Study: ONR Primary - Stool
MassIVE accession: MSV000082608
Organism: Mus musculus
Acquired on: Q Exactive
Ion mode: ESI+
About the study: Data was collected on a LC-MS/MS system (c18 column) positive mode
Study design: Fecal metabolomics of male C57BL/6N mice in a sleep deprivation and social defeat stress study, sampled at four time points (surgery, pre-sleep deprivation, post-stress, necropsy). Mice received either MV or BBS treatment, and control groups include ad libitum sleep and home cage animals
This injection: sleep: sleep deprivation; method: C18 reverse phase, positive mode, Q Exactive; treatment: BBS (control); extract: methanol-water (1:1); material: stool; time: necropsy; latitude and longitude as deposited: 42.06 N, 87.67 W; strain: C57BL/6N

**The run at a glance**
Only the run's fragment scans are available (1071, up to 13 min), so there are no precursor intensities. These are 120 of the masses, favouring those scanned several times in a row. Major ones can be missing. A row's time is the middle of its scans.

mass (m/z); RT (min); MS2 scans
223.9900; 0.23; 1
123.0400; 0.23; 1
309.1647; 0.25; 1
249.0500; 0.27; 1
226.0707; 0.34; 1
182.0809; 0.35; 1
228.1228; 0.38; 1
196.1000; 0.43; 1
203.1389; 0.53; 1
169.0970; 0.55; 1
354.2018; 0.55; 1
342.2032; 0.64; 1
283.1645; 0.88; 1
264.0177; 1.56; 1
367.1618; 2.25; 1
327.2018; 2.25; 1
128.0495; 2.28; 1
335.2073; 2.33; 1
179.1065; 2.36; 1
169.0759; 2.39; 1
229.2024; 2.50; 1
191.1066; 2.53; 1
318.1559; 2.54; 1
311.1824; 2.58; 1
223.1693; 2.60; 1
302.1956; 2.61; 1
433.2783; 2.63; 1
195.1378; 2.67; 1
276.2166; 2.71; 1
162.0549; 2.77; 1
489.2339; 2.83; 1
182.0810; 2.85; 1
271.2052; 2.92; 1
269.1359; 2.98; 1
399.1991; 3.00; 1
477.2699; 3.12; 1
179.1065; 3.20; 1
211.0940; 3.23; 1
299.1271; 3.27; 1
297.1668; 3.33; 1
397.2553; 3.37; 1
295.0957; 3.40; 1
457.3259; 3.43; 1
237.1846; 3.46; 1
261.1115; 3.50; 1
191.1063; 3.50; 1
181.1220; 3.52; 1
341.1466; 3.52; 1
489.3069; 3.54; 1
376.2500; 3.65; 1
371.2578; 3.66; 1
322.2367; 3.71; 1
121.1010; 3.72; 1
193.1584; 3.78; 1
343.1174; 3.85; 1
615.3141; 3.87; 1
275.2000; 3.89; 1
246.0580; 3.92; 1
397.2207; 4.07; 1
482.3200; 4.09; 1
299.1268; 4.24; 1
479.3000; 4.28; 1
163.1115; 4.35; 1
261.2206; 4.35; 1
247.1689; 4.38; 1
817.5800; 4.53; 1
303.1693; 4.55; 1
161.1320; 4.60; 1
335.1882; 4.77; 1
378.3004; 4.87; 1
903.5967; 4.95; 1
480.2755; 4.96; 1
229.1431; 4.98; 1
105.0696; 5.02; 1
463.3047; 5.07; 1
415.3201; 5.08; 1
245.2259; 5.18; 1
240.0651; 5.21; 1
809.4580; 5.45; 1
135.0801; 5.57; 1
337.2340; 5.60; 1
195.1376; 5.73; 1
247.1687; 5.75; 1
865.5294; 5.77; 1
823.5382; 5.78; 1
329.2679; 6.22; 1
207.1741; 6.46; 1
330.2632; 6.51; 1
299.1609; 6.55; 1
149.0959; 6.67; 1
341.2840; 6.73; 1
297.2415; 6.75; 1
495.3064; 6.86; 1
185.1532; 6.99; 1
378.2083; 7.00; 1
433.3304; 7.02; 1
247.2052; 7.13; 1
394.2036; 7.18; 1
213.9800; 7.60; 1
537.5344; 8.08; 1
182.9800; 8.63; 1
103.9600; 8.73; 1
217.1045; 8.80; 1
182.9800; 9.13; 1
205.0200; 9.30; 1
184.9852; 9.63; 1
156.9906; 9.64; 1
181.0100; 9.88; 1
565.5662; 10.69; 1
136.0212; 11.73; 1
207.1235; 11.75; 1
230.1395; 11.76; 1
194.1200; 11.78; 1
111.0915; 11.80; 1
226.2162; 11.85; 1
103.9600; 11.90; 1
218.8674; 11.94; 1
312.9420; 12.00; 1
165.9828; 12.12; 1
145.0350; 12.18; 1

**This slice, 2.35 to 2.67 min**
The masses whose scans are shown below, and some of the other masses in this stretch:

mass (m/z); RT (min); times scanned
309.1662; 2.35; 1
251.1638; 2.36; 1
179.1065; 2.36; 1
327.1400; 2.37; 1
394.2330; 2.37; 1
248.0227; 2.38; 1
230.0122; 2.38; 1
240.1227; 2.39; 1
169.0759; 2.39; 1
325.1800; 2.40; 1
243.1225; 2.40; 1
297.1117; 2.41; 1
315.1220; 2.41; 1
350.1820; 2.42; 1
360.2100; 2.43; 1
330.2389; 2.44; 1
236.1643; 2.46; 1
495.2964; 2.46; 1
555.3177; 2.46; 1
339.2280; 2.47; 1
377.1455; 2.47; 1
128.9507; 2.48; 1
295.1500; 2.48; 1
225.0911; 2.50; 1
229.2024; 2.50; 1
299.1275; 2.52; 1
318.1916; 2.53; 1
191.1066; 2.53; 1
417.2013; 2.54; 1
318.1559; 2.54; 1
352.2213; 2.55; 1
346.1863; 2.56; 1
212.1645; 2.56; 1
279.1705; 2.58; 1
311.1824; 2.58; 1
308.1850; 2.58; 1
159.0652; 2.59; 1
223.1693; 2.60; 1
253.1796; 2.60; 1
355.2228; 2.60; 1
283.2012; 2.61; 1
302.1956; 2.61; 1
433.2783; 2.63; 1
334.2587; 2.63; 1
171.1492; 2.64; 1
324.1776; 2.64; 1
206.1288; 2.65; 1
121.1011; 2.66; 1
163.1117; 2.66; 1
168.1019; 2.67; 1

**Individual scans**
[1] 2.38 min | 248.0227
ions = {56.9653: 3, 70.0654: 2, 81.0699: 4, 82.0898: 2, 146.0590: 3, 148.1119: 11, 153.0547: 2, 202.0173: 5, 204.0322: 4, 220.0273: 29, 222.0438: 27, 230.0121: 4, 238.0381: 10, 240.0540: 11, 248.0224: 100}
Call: Likely calcium adduct ion: CaC10H10NO4+.

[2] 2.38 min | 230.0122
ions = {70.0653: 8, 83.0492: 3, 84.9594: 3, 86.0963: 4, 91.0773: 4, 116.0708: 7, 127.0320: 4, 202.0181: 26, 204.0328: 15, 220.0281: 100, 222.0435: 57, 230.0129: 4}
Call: Neutral losses: CO to 202.0181.

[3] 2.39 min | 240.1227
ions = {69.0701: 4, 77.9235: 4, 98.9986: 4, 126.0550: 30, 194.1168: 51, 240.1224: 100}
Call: Ion C12H18NO4+, likely [M+H]+ of C12H17NO4; structure open.
Assigned peaks: m/z 69.0701 C5H9+; m/z 126.0550 C6H8NO2+; m/z 194.1168 C11H16NO2+ loss of CH2O2; m/z 240.1224 precursor

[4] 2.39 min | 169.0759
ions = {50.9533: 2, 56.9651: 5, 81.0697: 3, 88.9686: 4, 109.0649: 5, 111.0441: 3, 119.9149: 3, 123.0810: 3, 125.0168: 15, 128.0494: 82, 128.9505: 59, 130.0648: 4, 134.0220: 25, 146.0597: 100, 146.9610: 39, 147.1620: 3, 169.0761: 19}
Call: Likely calcium adduct ion: CaC5H13N4+.

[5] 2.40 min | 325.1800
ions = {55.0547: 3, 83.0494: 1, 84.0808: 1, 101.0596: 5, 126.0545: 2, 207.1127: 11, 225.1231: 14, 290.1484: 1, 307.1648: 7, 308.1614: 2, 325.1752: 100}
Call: Fragments with one fitting formula: 101.0596 C5H9O2+, 84.0808 C5H10N+, 83.0494 C5H7O+, 55.0547 C4H7+.

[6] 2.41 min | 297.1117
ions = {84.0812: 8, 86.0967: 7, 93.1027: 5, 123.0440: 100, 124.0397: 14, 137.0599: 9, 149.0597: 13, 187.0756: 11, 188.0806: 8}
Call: Ion C18H17O4+, likely [M+H]+ of C18H16O4; structure open.
Assigned peaks: m/z 123.0440 C7H7O2+; m/z 137.0599 C8H9O2+; m/z 149.0597 C9H9O2+; m/z 187.0756 C12H11O2+
Candidates for C18H16O4 [M+H]+, with the chance of each: 5,6,6a,7-tetrahydrobenzo[a]anthracene-3,4,9,10-tetrol, Oc1cc2c(cc1O)CC1CCc3c(ccc(O)c3O)C1=C2 0.40; 5,6,11,12-tetrahydrotetracene-1,4,7,10-tetrol, Oc1ccc(O)c2c1CC1=C(C2)Cc2c(O)ccc(O)c2C1 0.05; not listed 0.55

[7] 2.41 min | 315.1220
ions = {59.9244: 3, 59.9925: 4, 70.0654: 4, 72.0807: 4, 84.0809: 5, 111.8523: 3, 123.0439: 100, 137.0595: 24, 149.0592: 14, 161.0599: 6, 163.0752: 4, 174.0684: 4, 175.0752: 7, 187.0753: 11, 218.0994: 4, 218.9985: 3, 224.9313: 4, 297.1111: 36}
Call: Ion C18H19O5+, likely [M+H]+ of C18H18O5; structure open.
Assigned peaks: m/z 123.0439 C7H7O2+; m/z 137.0595 C8H9O2+; m/z 149.0592 C9H9O2+; m/z 161.0599 C10H9O2+; m/z 175.0752 C11H11O2+; m/z 187.0753 C12H11O2+; m/z 297.1111 C18H17O4+ loss of H2O

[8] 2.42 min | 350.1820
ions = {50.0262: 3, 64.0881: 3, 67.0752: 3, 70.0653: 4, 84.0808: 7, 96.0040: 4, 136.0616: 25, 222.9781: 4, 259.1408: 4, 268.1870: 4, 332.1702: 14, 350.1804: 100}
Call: Formula candidates: C16H24N5O4+, score 0.82. Top candidate: [M+H]+ of C16H23N5O4. Under C16H24N5O4+: peaks explained: 332.1702 C16H22N5O3+, 259.1408 C10H19N4O4+, 136.0616 C5H6N5+, 84.0808 C5H10N+, 70.0653 C4H8N+.

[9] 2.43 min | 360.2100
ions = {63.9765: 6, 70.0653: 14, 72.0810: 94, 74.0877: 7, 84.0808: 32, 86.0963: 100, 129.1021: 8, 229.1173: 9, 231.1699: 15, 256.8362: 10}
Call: Fragments with one fitting formula: 129.1021 C6H13N2O+, 86.0963 C5H12N+, 84.0808 C5H10N+, 72.0810 C4H10N+, 70.0653 C4H8N+. Commonly read as 86.0963 (leucine or isoleucine immonium), 84.0808 (lysine or pipecolate immonium), though other structures fit. Formula candidates: C20H30N3OS+, score 0.46.

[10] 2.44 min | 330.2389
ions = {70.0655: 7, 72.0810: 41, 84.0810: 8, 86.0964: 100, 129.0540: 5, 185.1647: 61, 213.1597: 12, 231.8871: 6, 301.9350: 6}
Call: Ion C16H32N3O4+, likely [M+H]+ of C16H31N3O4; structure open.
Assigned peaks: m/z 70.0655 C4H8N+; m/z 72.0810 C4H10N+; m/z 84.0810 C5H10N+; m/z 86.0964 C5H12N+; m/z 129.0540 C6H9O3+; m/z 185.1647 C10H21N2O+; m/z 213.1597 C11H21N2O2+
Candidates for C16H31N3O4 [M+H]+, with the chance of each: Leu-Val-Val, CC(C)CC(N)C(=O)NC(C(=O)NC(C(=O)O)C(C)C)C(C)C 0.11; Ile-Val-Val, CCC(C)C(N)C(=O)NC(C(=O)NC(C(=O)O)C(C)C)C(C)C 0.05; Val-Ile-Val, CCC(C)C(NC(=O)C(N)C(C)C)C(=O)NC(C(=O)O)C(C)C 0.05; Val-Leu-Val, CC(C)CC(NC(=O)C(N)C(C)C)C(=O)NC(C(=O)O)C(C)C 0.03; not listed 0.76

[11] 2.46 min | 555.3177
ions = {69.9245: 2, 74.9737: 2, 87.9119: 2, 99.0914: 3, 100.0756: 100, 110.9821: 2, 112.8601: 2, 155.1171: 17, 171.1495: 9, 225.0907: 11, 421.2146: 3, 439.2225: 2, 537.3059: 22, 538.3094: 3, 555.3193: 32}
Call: Tentative composition C30H43N4O6+. A better scan would help confirm this.
Assigned peaks: m/z 100.0756 C5H10NO+; m/z 155.1171 C8H15N2O+; m/z 171.1495 C9H19N2O+; m/z 225.0907 C15H13O2+; m/z 537.3059 C30H41N4O5+ loss of H2O; m/z 555.3193 precursor

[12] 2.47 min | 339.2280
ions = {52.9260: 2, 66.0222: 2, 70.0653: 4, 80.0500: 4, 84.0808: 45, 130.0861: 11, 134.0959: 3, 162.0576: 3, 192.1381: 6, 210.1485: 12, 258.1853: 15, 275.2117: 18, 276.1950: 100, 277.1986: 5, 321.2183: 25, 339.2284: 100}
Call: Tentative composition C18H31N2O4+.
Assigned peaks: m/z 80.0500 C5H6N+; m/z 84.0808 C5H10N+; m/z 130.0861 C6H12NO2+; m/z 192.1381 C12H18NO+; m/z 210.1485 C12H20NO2+; m/z 258.1853 C17H24NO+; m/z 275.2117 C17H27N2O+ loss of CH2O2 + H2O; m/z 276.1950 C17H26NO2+ loss of CH5NO2; m/z 321.2183 C18H29N2O3+ loss of H2O; m/z 339.2284 precursor
Candidates for C18H30N2O4 [M+H]+, with the chance of each: NC(CCCCn1cccc1CCCCCCCC(=O)O)C(=O)O (in silico) 0.16; not listed 0.84

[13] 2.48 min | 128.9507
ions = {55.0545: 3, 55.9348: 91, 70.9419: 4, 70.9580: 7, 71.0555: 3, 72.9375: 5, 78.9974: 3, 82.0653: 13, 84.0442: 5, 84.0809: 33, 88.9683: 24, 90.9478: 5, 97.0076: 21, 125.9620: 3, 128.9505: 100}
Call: Reads as inorganic or metal-containing ion.

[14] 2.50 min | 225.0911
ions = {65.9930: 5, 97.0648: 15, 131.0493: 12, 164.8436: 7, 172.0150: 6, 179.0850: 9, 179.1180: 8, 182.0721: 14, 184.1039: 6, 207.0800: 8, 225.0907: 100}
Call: Ion C15H13O2+, likely [M+H]+ of C15H12O2; structure open.

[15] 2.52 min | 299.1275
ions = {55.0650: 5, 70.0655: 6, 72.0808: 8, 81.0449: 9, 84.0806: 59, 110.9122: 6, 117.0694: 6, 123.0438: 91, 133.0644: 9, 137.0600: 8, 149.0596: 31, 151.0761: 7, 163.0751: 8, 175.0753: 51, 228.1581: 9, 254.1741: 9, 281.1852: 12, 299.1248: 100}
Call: Fragments with one fitting formula: 137.0600 C8H9O2+, 123.0438 C7H7O2+, 117.0694 C9H9+, 84.0806 C5H10N+, 81.0449 C4H5N2+, 72.0808 C4H10N+, 70.0655 C4H8N+. Commonly read as 84.0806 (lysine or pipecolate immonium), though other structures fit.

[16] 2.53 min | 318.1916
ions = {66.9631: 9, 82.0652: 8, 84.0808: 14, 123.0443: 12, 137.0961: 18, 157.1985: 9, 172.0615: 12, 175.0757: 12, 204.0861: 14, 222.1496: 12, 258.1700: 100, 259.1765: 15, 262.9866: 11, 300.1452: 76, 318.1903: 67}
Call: Neutral losses: C2H4O2 to 258.1700. Fragments with one fitting formula: 172.0615 C8H6N5+, 137.0961 C9H13O+, 84.0808 C5H10N+, 82.0652 C5H8N+.

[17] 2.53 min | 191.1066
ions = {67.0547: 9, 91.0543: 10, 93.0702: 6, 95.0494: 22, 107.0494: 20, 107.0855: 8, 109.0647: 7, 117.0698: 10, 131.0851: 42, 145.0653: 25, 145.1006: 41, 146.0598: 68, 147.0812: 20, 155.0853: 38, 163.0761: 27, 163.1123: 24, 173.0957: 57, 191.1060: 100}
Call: Composition C12H15O2+; not identified further.
Assigned peaks: m/z 67.0547 C5H7+; m/z 91.0543 C7H7+; m/z 93.0702 C7H9+ loss of C5H6O2; m/z 95.0494 C6H7O+ loss of C6H8O; m/z 107.0494 C7H7O+ loss of C5H8O; m/z 107.0855 C8H11+ loss of C4H4O2; m/z 109.0647 C7H9O+ loss of C5H6O; m/z 117.0698 C9H9+ loss of C3H6O2; m/z 131.0851 C10H11+ loss of C2H4O2; m/z 145.0653 C10H9O+ loss of C2H6O; m/z 145.1006 C11H13+ loss of CH2O2; m/z 147.0812 C10H11O+ loss of C2H4O; m/z 155.0853 C12H11+ loss of 2 H2O; m/z 163.0761 C10H11O2+ loss of C2H4; m/z 163.1123 C11H15O+ loss of CO; m/z 173.0957 C12H13O+ loss of H2O; m/z 191.1060 precursor

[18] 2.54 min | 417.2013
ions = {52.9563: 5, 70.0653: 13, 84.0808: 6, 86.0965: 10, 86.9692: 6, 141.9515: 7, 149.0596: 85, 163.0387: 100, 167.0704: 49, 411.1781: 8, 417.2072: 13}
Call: Formula candidates: C22H29N2O6+, score 0.72. Top candidate: [M+H]+ of C22H28N2O6. Under C22H29N2O6+: peaks explained: 167.0704 C9H11O3+, 163.0387 C9H7O3+, 149.0596 C9H9O2+, 86.0965 C5H12N+, 84.0808 C5H10N+, 70.0653 C4H8N+.

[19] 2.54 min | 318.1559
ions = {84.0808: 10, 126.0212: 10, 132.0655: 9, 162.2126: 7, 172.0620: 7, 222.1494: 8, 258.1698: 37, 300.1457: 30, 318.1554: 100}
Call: Neutral losses: H2O to 300.1457. Fragments with one fitting formula: 132.0655 C5H10NO3+, 84.0808 C5H10N+. Commonly read as 84.0808 (lysine or pipecolate immonium), though other structures fit.

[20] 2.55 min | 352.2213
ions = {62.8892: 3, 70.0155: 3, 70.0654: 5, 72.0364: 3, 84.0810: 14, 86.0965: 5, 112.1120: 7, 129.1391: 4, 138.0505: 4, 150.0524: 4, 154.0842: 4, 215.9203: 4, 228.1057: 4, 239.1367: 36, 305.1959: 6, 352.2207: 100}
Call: Tentative composition C16H31N3NaO4+.
Assigned peaks: m/z 70.0654 C4H8N+; m/z 84.0810 C5H10N+; m/z 86.0965 C5H12N+; m/z 112.1120 C7H14N+; m/z 129.1391 C7H17N2+; m/z 150.0524 C6H9NNaO2+; m/z 154.0842 C6H13NNaO2+; m/z 239.1367 C10H20N2NaO3+; m/z 352.2207 precursor

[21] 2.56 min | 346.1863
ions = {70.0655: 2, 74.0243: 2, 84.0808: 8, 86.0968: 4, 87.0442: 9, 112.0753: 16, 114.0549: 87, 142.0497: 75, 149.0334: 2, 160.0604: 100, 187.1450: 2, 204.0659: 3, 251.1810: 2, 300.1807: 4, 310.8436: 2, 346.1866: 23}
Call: Fragments with one fitting formula: 160.0604 C6H10NO4+, 142.0497 C6H8NO3+, 114.0549 C5H8NO2+, 112.0753 C6H10NO+, 87.0442 C4H7O2+, 84.0808 C5H10N+.

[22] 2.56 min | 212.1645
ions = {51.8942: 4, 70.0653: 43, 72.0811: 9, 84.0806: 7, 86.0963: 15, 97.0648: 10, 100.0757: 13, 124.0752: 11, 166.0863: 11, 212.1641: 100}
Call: Tentative composition C12H22NO2+.
Assigned peaks: m/z 70.0653 C4H8N+; m/z 72.0811 C4H10N+; m/z 84.0806 C5H10N+; m/z 86.0963 C5H12N+; m/z 97.0648 C6H9O+; m/z 100.0757 C5H10NO+; m/z 124.0752 C7H10NO+ loss of C5H12O; m/z 212.1641 precursor

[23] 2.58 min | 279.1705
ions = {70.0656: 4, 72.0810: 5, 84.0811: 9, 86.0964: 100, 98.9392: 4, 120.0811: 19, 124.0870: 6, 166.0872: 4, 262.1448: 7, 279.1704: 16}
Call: [M+H]+ of C15H22N2O3; probably H-Leu-Phe-OH, CC(C)CC(N)C(=O)NC(Cc1ccccc1)C(=O)O or a near isomer.
Assigned peaks: m/z 72.0810 C4H10N+; m/z 84.0811 C5H10N+; m/z 86.0964 C5H12N+; m/z 120.0811 C8H10N+; m/z 279.1704 precursor
Candidates for C15H22N2O3 [M+H]+, with the chance of each: H-Leu-Phe-OH, CC(C)CC(N)C(=O)NC(Cc1ccccc1)C(=O)O 0.29; H-Ile-Phe, CCC(C)C(N)C(=O)NC(Cc1ccccc1)C(=O)O 0.06; not listed 0.65

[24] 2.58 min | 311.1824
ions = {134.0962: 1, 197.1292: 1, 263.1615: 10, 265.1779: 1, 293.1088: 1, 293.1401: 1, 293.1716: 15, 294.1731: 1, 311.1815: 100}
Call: Tentative composition C15H28NaO5+.
Assigned peaks: m/z 263.1615 C14H24NaO3+ loss of CH4O2; m/z 265.1779 C14H26NaO3+ loss of CH2O2; m/z 293.1716 C15H26NaO4+ loss of H2O; m/z 311.1815 precursor

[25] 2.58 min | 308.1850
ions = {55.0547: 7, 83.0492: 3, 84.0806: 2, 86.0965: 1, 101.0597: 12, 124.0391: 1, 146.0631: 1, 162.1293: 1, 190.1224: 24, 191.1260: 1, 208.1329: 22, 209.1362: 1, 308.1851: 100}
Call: Tentative composition C17H26NO4+.
Assigned peaks: m/z 55.0547 C4H7+; m/z 83.0492 C5H7O+; m/z 84.0806 C5H10N+; m/z 101.0597 C5H9O2+; m/z 190.1224 C12H16NO+; m/z 208.1329 C12H18NO2+; m/z 308.1851 precursor

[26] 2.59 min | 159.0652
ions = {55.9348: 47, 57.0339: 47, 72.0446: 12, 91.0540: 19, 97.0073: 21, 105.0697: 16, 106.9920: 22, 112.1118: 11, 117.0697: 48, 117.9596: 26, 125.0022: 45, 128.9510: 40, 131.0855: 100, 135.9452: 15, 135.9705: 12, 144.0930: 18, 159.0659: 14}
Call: Tentative composition C7H11O4+. A better scan would help confirm this.

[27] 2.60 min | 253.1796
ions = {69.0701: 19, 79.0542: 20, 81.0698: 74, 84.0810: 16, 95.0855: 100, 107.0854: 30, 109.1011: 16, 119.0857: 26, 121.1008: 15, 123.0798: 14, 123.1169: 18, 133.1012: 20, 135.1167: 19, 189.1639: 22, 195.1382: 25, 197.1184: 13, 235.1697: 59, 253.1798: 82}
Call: Neutral losses: H2O to 235.1697, C4H8 to 197.1184, CH2O2 + H2O to 189.1639. Fragments with one fitting formula: 135.1167 C10H15+, 133.1012 C10H13+, 123.1169 C9H15+, 121.1008 C9H13+, 119.0857 C9H11+, 109.1011 C8H13+, 107.0854 C8H11+, 95.0855 C7H11+, 81.0698 C6H9+, 79.0542 C6H7+, 69.0701 C5H9+.

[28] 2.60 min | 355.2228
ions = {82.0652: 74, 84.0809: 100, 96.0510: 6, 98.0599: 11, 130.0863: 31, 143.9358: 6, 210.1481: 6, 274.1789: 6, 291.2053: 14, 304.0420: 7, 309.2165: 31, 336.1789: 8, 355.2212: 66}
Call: Tentative composition C18H31N2O5+. A better scan would help confirm this.
Assigned peaks: m/z 82.0652 C5H8N+; m/z 84.0809 C5H10N+; m/z 98.0599 C5H8NO+; m/z 130.0863 C6H12NO2+; m/z 210.1481 C12H20NO2+; m/z 274.1789 C17H24NO2+; m/z 291.2053 C17H27N2O2+ loss of CH2O2 + H2O; m/z 309.2165 C17H29N2O3+ loss of CH2O2; m/z 355.2212 precursor

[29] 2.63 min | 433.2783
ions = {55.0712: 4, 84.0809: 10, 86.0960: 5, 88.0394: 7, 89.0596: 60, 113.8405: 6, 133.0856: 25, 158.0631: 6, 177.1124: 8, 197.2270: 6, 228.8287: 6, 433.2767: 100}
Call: Fragments with one fitting formula: 133.0856 C6H13O3+, 89.0596 C4H9O2+, 88.0394 C3H6NO2+, 86.0960 C5H12N+, 84.0809 C5H10N+. Commonly read as 133.0856 (polyethylene glycol unit), 89.0596 (polyethylene glycol unit), 84.0809 (lysine or pipecolate immonium), though other structures fit.

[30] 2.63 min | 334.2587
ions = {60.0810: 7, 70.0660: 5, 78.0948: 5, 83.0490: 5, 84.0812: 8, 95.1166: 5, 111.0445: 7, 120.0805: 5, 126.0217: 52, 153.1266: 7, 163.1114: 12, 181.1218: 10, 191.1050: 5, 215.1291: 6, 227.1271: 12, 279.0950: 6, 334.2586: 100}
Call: Fragments with one fitting formula: 120.0805 C8H10N+, 111.0445 C6H7O2+, 84.0812 C5H10N+, 83.0490 C5H7O+, 60.0810 C3H10N+. Commonly read as 84.0812 (lysine or pipecolate immonium), though other structures fit.

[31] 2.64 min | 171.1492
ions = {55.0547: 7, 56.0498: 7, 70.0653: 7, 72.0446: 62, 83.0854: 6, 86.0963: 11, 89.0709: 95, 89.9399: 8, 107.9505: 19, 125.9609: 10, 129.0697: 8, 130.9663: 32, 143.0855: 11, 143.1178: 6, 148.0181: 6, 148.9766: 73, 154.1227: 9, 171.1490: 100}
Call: Tentatively 3-Cyclohexyl-1,1-dimethylurea, CN(C)C(=O)NC1CCCCC1 (C9H18N2O, [M+H]+).
Assigned peaks: m/z 55.0547 C4H7+; m/z 56.0498 C3H6N+; m/z 70.0653 C4H8N+; m/z 72.0446 C3H6NO+ loss of C6H13N; m/z 83.0854 C6H11+ loss of C3H8N2O; m/z 86.0963 C5H12N+ loss of C4H7NO; m/z 89.0709 C3H9N2O+ loss of C6H10; m/z 143.1178 C7H15N2O+ loss of C2H4; m/z 154.1227 C9H16NO+ loss of NH3; m/z 171.1490 precursor
Candidates for C9H18N2O [M+H]+, with the chance of each: 3-Cyclohexyl-1,1-dimethylurea, CN(C)C(=O)NC1CCCCC1 0.58; not listed 0.42

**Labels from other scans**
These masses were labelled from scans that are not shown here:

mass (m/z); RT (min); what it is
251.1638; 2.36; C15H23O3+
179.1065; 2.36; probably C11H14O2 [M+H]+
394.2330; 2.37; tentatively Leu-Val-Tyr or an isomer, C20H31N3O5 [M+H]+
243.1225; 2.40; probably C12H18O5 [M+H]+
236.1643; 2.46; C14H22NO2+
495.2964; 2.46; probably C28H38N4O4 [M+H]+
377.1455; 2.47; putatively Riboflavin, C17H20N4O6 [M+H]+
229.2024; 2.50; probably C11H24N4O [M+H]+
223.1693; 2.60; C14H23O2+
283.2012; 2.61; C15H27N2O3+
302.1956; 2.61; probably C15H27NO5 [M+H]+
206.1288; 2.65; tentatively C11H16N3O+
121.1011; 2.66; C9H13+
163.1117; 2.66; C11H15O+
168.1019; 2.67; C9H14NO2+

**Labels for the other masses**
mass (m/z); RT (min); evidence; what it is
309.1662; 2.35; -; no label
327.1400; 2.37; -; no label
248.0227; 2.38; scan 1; probably a calcium adduct ion
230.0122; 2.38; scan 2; no label
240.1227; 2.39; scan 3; probably C12H17NO4 [M+H]+
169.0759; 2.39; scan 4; probably a calcium adduct ion
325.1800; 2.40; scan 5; no label
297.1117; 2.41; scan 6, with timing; probably [M+H-H2O]+ of the molecule that gives 315.1220 (C18H18O5)
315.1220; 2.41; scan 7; probably C18H18O5 [M+H]+
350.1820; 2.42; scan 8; no label
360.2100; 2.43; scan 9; no label
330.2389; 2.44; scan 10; probably C16H31N3O4 [M+H]+
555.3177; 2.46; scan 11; tentatively C30H43N4O6+
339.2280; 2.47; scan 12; tentatively C18H31N2O4+
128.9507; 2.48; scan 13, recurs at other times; probably an inorganic or metal-containing ion (perhaps background, or a peak's tail)
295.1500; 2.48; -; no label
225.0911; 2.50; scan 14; probably C15H12O2 [M+H]+
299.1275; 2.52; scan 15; no label
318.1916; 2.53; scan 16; no label
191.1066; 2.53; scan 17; C12H15O2+
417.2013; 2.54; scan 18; no label
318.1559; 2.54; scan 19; no label
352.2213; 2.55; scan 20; tentatively C16H31N3NaO4+
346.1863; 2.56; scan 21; no label
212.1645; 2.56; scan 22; tentatively C12H22NO2+
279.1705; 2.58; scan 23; likely H-Leu-Phe-OH or an isomer, C15H22N2O3 [M+H]+
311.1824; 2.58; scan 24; tentatively C15H28NaO5+
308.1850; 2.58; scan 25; tentatively C17H26NO4+
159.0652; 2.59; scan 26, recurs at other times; tentatively C7H11O4+ (perhaps background, or a peak's tail)
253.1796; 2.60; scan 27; no label
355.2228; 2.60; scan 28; tentatively C18H31N2O5+
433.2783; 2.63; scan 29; no label
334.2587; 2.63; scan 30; no label
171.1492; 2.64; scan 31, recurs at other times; tentatively 3-Cyclohexyl-1,1-dimethylurea, C9H18N2O [M+H]+ (perhaps background, or a peak's tail)
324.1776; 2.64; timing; probably [M+Na]+ of the molecule that gives 302.1956 (C15H27NO5)

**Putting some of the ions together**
- At 2.41 min, 2 masses probably come from one molecule, C18H18O5: 315.1220 [M+H]+ and 297.1117 [M+H-H2O]+.
- At 2.61 min, 2 masses probably come from one molecule, C15H27NO5: 302.1956 [M+H]+ and 324.1776 [M+Na]+.